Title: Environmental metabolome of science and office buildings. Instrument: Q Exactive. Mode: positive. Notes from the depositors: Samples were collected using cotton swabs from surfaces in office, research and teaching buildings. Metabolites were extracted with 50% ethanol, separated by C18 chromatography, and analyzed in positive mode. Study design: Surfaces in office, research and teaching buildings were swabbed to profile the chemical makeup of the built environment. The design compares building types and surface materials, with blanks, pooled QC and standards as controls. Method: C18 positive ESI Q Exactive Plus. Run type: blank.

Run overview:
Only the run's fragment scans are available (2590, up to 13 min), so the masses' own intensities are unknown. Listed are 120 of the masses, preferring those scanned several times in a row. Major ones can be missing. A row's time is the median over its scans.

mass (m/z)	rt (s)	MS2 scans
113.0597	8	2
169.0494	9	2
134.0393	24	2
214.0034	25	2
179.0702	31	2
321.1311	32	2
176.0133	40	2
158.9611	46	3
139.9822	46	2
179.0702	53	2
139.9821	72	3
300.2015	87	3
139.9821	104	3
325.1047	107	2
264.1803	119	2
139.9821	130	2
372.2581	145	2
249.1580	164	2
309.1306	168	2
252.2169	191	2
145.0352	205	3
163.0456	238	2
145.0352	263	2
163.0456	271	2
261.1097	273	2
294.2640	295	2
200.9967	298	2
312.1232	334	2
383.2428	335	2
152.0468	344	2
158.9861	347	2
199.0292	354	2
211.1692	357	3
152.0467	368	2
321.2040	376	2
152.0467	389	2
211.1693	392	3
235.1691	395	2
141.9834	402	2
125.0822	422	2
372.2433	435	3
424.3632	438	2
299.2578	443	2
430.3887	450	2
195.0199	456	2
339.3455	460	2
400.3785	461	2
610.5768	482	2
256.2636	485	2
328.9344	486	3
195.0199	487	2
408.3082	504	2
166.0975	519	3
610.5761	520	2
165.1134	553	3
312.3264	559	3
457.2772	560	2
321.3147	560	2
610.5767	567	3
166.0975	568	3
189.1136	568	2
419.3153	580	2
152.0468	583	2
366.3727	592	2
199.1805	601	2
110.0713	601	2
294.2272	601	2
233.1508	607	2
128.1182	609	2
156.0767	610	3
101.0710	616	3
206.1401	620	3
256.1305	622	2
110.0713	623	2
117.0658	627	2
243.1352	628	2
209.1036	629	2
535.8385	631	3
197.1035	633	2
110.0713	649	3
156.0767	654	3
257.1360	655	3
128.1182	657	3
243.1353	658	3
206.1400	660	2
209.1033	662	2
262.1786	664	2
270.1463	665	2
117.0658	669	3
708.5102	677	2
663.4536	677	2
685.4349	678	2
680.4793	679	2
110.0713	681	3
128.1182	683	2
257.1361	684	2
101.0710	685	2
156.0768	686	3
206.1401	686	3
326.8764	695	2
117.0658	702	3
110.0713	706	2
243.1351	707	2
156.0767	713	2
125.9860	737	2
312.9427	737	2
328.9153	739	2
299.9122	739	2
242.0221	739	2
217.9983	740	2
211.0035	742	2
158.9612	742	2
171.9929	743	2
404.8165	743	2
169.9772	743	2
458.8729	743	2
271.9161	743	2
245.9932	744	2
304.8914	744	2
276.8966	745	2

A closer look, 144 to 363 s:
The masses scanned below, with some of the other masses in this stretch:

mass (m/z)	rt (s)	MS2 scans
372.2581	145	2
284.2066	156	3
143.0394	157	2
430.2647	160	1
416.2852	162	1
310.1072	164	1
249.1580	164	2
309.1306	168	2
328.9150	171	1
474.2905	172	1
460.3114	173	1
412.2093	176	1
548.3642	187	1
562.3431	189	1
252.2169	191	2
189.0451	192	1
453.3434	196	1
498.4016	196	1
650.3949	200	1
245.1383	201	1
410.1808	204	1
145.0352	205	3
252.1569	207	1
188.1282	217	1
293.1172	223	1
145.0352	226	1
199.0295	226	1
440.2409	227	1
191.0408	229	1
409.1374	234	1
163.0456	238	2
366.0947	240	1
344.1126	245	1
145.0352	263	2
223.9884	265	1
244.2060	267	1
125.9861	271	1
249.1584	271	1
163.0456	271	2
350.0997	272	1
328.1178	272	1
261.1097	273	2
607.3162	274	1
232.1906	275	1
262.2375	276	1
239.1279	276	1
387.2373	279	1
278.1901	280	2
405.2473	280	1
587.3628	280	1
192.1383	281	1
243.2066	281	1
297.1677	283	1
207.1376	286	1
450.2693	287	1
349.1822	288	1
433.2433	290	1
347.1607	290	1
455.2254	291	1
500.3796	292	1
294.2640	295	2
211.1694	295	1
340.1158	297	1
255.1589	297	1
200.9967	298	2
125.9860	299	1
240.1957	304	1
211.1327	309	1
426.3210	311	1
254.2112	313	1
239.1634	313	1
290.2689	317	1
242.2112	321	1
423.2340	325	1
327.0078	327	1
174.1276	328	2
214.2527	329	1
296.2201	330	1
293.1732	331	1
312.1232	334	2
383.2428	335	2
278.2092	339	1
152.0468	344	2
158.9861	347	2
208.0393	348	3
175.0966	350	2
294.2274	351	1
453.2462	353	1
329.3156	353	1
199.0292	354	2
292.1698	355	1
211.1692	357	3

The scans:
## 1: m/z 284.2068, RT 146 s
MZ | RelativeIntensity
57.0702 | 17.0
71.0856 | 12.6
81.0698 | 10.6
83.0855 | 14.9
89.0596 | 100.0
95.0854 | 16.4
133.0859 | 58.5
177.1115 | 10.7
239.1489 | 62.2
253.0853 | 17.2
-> Likely formula C12H26O6 ([M+NH4]+, ion C12H30NO6+).
Assigned peaks:
57.0702: C4H9+
71.0856: C5H11+
81.0698: C6H9+
83.0855: C6H11+
89.0596: C4H9O2+
95.0854: C7H11+
133.0859: C6H13O3+
239.1489: C10H23O6+

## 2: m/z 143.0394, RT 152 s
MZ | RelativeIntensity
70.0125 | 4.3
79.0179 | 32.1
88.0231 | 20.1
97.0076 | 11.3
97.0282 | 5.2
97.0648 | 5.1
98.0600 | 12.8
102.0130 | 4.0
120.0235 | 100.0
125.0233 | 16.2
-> Fragments with one fitting formula: 98.0600 C5H8NO+, 97.0648 C6H9O+. No confident formula. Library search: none.

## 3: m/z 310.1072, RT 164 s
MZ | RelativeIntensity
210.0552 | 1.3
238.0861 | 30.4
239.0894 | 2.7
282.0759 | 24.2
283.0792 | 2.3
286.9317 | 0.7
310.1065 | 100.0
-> Best ion formula, uncertain: C18H16NO4+.
Assigned peaks:
210.0552: C13H8NO2+
238.0861: C15H12NO2+
282.0759: C16H12NO4+
310.1065: C18H16NO4+ precursor

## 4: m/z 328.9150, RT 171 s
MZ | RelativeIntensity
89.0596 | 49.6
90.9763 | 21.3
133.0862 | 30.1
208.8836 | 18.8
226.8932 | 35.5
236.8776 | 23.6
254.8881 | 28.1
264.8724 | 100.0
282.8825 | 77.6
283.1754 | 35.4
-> Reads as inorganic or metal-containing ion.

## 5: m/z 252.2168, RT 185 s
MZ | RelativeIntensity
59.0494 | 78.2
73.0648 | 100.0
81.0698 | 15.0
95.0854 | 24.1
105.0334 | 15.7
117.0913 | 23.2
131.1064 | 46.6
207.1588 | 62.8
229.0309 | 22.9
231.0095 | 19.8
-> Likely formula C12H26O4 ([M+NH4]+, ion C12H30NO4+).
Assigned peaks:
59.0494: C3H7O+
73.0648: C4H9O+
81.0698: C6H9+
95.0854: C7H11+
117.0913: C6H13O2+
131.1064: C7H15O2+
207.1588: C10H23O4+

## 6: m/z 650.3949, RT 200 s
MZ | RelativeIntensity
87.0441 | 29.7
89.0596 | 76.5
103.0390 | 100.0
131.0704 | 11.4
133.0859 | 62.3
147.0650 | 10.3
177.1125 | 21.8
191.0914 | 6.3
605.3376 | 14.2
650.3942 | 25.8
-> Likely formula C28H56O15 ([M+NH4]+, ion C28H60NO15+). Likely class: Carboxylic acids and derivatives.
Ranked candidates for C28H56O15 [M+NH4]+:
6% CCOC(=O)COCCOCCOCCOCCOCCOCCOCCOCCOCCOCCOCCOCCO (in silico)
4% COC(=O)CCOCCOCCOCCOCCOCCOCCOCCOCCOCCOCCOCCOCCO
90% none of these
Assigned peaks:
87.0441: C4H7O2+
89.0596: C4H9O2+
103.0390: C4H7O3+
131.0704: C6H11O3+
133.0859: C6H13O3+
147.0650: C6H11O4+
177.1125: C8H17O4+
191.0914: C8H15O5+
605.3376: C26H53O15+
650.3942: C28H60NO15+ precursor

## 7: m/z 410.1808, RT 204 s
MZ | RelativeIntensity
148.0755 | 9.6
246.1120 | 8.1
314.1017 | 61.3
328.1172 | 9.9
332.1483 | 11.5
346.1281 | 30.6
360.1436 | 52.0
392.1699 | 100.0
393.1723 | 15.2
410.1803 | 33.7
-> Best ion formula, uncertain: C20H28NO8+.
Assigned peaks:
148.0755: C9H10NO+
246.1120: C14H16NO3+
314.1017: C17H16NO5+
328.1172: C18H18NO5+
332.1483: C18H22NO5+
346.1281: C18H20NO6+
360.1436: C19H22NO6+
392.1699: C20H26NO7+
410.1803: C20H28NO8+ precursor

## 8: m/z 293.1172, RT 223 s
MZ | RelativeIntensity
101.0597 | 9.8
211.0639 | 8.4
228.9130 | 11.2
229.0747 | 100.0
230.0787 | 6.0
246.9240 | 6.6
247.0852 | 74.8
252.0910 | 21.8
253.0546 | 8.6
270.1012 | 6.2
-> The ion is C19H17O3+. This scan alone may not settle the call. Some main peaks are unassigned, so the spectrum may be mixed.

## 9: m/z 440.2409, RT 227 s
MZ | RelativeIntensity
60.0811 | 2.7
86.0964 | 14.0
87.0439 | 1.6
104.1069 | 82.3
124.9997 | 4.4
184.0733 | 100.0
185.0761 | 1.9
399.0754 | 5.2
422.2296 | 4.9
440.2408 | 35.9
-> A weak lead: PC 11:0, C19H38NO8P, [M+H]+.
Assigned peaks:
86.0964: C5H12N+
104.1069: C5H14NO+
124.9997: C2H6O4P+
184.0733: C5H15NO4P+
422.2296: C19H37NO7P+
440.2408: C19H39NO8P+ precursor

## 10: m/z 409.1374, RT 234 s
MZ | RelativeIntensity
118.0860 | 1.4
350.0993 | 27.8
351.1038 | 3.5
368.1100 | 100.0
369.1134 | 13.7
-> Tentative formulas, best first: C20H20F3N2O4+ 0.19. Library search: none.

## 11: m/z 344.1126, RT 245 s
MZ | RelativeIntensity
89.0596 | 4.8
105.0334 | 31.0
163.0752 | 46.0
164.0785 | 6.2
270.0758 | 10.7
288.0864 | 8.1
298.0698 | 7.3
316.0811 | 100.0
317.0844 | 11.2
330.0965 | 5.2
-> Formula only (level 4): C18H17NO6, [M+H]+.
Assigned peaks:
89.0596: C4H9O2+
105.0334: C7H5O+
163.0752: C10H11O2+
270.0758: C15H12NO4+
288.0864: C15H14NO5+
316.0811: C16H14NO6+
330.0965: C17H16NO6+

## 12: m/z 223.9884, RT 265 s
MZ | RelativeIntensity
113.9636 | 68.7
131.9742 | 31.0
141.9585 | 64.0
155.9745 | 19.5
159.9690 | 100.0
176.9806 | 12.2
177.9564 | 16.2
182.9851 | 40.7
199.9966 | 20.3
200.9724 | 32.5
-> Reads as inorganic or metal-containing ion.

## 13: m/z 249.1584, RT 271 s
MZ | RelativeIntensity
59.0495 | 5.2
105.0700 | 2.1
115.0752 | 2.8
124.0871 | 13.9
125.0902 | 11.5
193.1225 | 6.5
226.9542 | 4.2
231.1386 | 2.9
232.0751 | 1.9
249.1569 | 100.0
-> Fragments with one fitting formula: 115.0752 C6H11O2+, 105.0700 C8H9+, 59.0495 C3H7O+. No confident formula. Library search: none.

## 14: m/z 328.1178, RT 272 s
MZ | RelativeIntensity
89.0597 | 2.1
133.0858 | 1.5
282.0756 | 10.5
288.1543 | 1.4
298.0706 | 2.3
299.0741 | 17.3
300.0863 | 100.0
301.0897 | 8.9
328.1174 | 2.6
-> Likely formula C18H17NO5 ([M+H]+, ion C18H18NO5+).
Assigned peaks:
282.0756: C16H12NO4+
300.0863: C16H14NO5+
328.1174: C18H18NO5+ precursor

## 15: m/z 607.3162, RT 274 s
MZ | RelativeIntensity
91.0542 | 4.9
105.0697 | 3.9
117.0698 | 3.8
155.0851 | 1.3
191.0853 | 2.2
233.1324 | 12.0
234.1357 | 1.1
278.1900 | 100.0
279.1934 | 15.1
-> Tentative formulas, best first: C30H47N4O7S+ 0.16. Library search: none.

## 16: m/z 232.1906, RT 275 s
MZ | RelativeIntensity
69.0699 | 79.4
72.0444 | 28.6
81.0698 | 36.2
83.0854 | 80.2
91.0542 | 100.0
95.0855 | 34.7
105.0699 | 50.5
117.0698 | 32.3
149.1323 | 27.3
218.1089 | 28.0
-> The ion is C12H26NO3+.
Assigned peaks:
69.0699: C5H9+
72.0444: C3H6NO+
81.0698: C6H9+
83.0854: C6H11+
91.0542: C7H7+
95.0855: C7H11+
105.0699: C8H9+
117.0698: C9H9+
149.1323: C11H17+

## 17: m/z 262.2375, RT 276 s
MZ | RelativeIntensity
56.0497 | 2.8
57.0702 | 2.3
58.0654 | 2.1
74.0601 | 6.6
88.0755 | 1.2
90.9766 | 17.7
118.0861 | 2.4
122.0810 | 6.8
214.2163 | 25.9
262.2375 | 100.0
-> The ion is C14H32NO3+.
Ranked candidates for C14H32NO3 [M]+:
15% CCCCCCCCCC[N+](O)(CCO)CCO (in silico)
85% none of these
Assigned peaks:
56.0497: C3H6N+
57.0702: C4H9+
58.0654: C3H8N+
74.0601: C3H8NO+
88.0755: C4H10NO+
118.0861: C5H12NO2+
122.0810: C4H12NO3+
214.2163: C13H28NO+
262.2375: C14H32NO3+ precursor

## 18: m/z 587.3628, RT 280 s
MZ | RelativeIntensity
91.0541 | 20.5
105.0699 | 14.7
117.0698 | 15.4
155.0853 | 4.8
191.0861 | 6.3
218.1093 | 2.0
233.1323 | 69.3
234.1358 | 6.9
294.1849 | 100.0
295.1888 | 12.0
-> The ion is C40H47N2O2+.
Assigned peaks:
91.0541: C7H7+
105.0699: C8H9+
117.0698: C9H9+
155.0853: C12H11+
191.0861: C15H11+
233.1323: C18H17+
294.1849: C20H24NO+

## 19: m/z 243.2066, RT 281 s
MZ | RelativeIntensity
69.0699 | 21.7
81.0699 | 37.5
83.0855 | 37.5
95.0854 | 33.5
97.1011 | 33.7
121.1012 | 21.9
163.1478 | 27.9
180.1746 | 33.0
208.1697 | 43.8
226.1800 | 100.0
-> Likely formula C13H26N2O2 ([M+H]+, ion C13H27N2O2+).
Ranked candidates for C13H26N2O2 [M+H]+:
37% tridecanediamide, NC(=O)CCCCCCCCCCCC(N)=O
63% none of these
Assigned peaks:
69.0699: C5H9+
81.0699: C6H9+
83.0855: C6H11+
95.0854: C7H11+
97.1011: C7H13+
121.1012: C9H13+
163.1478: C12H19+
180.1746: C12H22N+
208.1697: C13H22NO+
226.1800: C13H24NO2+

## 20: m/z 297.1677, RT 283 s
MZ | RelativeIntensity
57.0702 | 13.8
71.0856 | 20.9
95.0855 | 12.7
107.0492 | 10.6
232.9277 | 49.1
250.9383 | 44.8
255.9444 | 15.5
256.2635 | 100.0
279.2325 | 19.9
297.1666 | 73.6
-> Best ion formula, uncertain: C14H26NaO5+. Another ion of the same compound would help confirm this. Some main peaks are unassigned, so the spectrum may be mixed.

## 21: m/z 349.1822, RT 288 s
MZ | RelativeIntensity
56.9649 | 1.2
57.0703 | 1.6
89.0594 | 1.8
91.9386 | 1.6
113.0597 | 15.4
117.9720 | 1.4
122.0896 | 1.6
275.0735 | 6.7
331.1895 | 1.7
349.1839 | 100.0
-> Fragments with one fitting formula: 113.0597 C6H9O2+, 89.0594 C4H9O2+, 57.0703 C4H9+. No confident formula. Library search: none.

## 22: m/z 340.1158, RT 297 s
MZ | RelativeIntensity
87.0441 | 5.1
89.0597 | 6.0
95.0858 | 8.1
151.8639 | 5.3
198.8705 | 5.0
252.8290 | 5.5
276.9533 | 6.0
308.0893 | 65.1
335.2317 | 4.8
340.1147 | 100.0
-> Likely formula C17H19NO5 ([M+Na]+, ion C17H19NNaO5+). Another ion of the same compound would help confirm this.
Assigned peaks:
87.0441: C4H7O2+
95.0858: C7H11+
308.0893: C16H15NNaO4+
340.1147: C17H19NNaO5+ precursor

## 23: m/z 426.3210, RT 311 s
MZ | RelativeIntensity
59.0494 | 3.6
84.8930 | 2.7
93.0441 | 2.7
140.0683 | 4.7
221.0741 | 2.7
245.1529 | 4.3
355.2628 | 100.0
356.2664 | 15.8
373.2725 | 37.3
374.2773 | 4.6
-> Tentatively cholic acid, CC(CCC(=O)O)C1CCC2C3C(O)CC4CC(O)CCC4(C)C3CC(O)C12C (C24H40O5, [M+NH4]+).
Ranked candidates for C24H40O5 [M+NH4]+:
62% cholic acid, CC(CCC(=O)O)C1CCC2C3C(O)CC4CC(O)CCC4(C)C3CC(O)C12C
4% avicholic acid, CC(CCC(=O)O)C1C(O)CC2C3C(O)CC4CC(O)CCC4(C)C3CCC21C
34% none of these
Assigned peaks:
355.2628: C24H35O2+
373.2725: C24H37O3+

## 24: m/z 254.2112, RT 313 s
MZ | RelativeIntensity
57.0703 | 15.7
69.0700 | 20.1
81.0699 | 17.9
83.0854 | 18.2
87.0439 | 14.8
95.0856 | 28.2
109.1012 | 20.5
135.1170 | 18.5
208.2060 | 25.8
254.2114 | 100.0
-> The ion is C15H28NO2+.
Assigned peaks:
57.0703: C4H9+
69.0700: C5H9+
81.0699: C6H9+
83.0854: C6H11+
87.0439: C4H7O2+
95.0856: C7H11+
109.1012: C8H13+
135.1170: C10H15+
208.2060: C14H26N+
254.2114: C15H28NO2+ precursor

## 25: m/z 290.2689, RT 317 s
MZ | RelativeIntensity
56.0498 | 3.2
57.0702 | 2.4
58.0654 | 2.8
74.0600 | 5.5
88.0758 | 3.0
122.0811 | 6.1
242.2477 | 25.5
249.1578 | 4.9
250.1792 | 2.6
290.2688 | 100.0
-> The ion is C16H36NO3+.
Assigned peaks:
56.0498: C3H6N+
57.0702: C4H9+
58.0654: C3H8N+
74.0600: C3H8NO+
88.0758: C4H10NO+
122.0811: C4H12NO3+
242.2477: C15H32NO+
290.2688: C16H36NO3+ precursor

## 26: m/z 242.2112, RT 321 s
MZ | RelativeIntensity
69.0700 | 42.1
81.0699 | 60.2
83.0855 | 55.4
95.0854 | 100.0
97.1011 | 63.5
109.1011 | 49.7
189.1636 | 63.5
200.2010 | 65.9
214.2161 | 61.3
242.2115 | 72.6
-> The ion is C14H28NO2+.
Assigned peaks:
69.0700: C5H9+
81.0699: C6H9+
83.0855: C6H11+
95.0854: C7H11+
97.1011: C7H13+
109.1011: C8H13+
189.1636: C14H21+
200.2010: C12H26NO+
214.2161: C13H28NO+
242.2115: C14H28NO2+ precursor

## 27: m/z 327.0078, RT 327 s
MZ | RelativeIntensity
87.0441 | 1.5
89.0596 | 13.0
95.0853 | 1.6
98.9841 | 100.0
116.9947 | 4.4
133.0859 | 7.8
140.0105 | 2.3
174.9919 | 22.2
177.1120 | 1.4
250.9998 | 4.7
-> The ion is C9H19Cl3O4P+.
Ranked candidates for C9H18Cl3O4P [M+H]+:
28% Tris(1-chloro-2-propyl)phosphate, CC(CCl)OP(=O)(OC(C)CCl)OC(C)CCl
5% bis(1-chloropropan-2-yl) 2-chloropropyl phosphate, CC(Cl)COP(=O)(OC(C)CCl)OC(C)CCl
4% Tris(2-chloropropyl) phosphate, CC(Cl)COP(=O)(OCC(C)Cl)OCC(C)Cl
63% none of these

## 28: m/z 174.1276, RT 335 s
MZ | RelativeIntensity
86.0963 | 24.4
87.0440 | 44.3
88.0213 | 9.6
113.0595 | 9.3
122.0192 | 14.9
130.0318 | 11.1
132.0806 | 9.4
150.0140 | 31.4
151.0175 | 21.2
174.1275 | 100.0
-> Best ion formula, uncertain: C12H16N+. This scan alone may not settle the call.

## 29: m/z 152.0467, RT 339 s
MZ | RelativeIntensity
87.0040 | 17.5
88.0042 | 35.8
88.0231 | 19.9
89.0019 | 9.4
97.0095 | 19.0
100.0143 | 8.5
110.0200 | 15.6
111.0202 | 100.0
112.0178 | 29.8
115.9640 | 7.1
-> No confident formula. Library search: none.

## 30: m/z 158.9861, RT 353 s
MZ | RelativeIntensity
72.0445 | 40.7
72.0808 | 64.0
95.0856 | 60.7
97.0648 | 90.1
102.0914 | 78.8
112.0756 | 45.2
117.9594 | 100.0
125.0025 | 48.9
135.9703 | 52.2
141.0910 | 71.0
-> No confident formula. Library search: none.

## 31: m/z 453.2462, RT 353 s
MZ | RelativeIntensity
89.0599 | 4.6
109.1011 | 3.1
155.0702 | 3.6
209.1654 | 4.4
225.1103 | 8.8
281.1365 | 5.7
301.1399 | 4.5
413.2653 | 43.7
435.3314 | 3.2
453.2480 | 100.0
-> Fragments with one fitting formula: 155.0702 C8H11O3+, 109.1011 C8H13+, 89.0599 C4H9O2+. No confident formula. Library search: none.

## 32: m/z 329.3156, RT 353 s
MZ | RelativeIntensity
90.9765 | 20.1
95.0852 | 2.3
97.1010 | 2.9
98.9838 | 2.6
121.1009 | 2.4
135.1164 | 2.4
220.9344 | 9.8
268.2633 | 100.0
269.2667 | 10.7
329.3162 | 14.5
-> Tentatively N,N-dimethyl-3-(tetradecanoylamino)propan-1-amine oxide, CCCCCCCCCCCCCC(=O)NCCC[N+](C)(C)[O-] or a related isomer (C19H40N2O2, [M+H]+).
Assigned peaks:
268.2633: C17H34NO+
329.3162: C19H41N2O2+ precursor

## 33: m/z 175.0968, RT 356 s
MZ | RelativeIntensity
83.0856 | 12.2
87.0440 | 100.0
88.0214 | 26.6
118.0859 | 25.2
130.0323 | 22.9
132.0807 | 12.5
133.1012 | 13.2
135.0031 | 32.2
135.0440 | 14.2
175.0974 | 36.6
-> Likely formula C8H14O4 ([M+H]+, ion C8H15O4+).

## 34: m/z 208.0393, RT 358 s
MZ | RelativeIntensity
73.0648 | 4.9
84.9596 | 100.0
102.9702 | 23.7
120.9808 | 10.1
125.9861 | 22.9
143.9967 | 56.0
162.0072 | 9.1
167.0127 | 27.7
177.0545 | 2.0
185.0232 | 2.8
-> Reads as calcium adduct ion (CaC7H10N3O2+).

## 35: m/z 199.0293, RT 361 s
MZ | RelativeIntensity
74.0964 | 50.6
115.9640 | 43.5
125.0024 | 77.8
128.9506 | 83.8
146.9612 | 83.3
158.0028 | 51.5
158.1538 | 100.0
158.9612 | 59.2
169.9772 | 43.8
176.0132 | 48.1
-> Reads as iron adduct ion (FeC7H13NO2+).

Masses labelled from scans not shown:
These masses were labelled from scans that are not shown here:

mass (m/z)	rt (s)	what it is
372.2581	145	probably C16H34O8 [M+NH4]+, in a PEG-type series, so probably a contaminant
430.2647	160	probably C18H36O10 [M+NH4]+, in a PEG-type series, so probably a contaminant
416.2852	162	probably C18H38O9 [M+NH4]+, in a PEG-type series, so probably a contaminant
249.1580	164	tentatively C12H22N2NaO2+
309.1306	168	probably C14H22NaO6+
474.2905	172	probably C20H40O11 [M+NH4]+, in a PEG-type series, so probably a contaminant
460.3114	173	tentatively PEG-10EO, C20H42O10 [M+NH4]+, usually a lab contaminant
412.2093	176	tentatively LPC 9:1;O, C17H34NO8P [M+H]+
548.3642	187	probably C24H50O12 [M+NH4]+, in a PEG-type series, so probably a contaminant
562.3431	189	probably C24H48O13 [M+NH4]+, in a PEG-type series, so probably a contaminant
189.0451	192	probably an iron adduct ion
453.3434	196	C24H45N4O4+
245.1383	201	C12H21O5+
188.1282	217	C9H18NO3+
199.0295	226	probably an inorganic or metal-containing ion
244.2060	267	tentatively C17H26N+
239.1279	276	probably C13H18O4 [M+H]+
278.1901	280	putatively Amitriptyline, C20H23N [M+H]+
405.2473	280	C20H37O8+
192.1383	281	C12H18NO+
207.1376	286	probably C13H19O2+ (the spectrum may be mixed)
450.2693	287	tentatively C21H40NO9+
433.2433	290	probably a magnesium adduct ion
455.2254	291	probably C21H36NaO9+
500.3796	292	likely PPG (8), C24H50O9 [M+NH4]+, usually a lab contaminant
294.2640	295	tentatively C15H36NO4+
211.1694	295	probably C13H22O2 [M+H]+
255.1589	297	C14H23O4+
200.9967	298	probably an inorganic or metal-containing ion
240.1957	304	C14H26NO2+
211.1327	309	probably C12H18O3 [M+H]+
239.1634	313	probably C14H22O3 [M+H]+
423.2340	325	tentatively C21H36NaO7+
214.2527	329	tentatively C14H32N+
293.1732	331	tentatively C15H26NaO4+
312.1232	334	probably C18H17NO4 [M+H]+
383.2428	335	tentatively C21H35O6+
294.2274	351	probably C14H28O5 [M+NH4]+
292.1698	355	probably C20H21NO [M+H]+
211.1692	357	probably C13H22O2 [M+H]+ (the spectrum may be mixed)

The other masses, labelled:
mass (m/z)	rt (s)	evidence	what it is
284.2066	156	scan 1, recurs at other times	probably C12H26O6 [M+NH4]+ (perhaps background, or a peak's tail)
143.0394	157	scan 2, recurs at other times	unassigned (perhaps background, or a peak's tail)
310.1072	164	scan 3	tentatively C18H16NO4+
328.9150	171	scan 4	probably an inorganic or metal-containing ion
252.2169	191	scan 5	probably C12H26O4 [M+NH4]+
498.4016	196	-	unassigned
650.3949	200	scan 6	probably C28H56O15 [M+NH4]+
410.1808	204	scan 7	tentatively C20H28NO8+
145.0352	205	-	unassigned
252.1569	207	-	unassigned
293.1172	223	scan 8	probably C19H17O3+ (the spectrum may be mixed)
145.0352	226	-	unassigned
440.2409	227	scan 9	tentatively PC 11:0, C19H38NO8P [M+H]+
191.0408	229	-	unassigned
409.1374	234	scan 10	unassigned
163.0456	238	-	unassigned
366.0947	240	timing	probably [M+Na]+ of the molecule that gives 344.1126 (C18H17NO6)
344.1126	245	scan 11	probably C18H17NO6 [M+H]+
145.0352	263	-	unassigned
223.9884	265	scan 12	probably an inorganic or metal-containing ion
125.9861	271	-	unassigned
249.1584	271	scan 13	unassigned
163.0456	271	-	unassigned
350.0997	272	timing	probably [M+Na]+ of the molecule that gives 328.1178 (C18H17NO5)
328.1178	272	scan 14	probably C18H17NO5 [M+H]+
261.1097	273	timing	probably [M+Na]+ of the molecule that gives 239.1279 (C13H18O4)
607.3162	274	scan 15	unassigned
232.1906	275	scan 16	C12H26NO3+
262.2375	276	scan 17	C14H32NO3+
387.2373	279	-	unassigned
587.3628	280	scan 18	C40H47N2O2+
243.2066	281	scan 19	probably C13H26N2O2 [M+H]+
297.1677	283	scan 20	tentatively C14H26NaO5+ (the spectrum may be mixed)
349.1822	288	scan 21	unassigned
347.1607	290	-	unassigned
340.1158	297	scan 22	probably C17H19NO5 [M+Na]+
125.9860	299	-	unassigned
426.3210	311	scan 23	tentatively cholic acid, C24H40O5 [M+NH4]+
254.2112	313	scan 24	C15H28NO2+
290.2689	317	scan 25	C16H36NO3+
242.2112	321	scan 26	C14H28NO2+
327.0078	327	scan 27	C9H19Cl3O4P+
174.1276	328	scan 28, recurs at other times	tentatively C12H16N+ (perhaps background, or a peak's tail)
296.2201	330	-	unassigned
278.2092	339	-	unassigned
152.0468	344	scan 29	unassigned
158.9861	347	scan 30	unassigned
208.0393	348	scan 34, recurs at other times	probably a calcium adduct ion (perhaps background, or a peak's tail)
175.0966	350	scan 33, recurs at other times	probably C8H14O4 [M+H]+ (perhaps background, or a peak's tail)
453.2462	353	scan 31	unassigned
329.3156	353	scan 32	tentatively N,N-dimethyl-3-(tetradecanoylamino)propan-1-amine oxide or an isomer, C19H40N2O2 [M+H]+, usually a lab contaminant
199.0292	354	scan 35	probably an iron adduct ion

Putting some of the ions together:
- At 245 s, 2 masses probably come from one molecule, C18H17NO6: 344.1126 [M+H]+ and 366.0947 [M+Na]+.
- At 272 s, 2 masses probably come from one molecule, C18H17NO5: 328.1178 [M+H]+ and 350.0997 [M+Na]+.
- At 276 s, 2 masses probably come from one molecule, C13H18O4: 239.1279 [M+H]+ and 261.1097 [M+Na]+.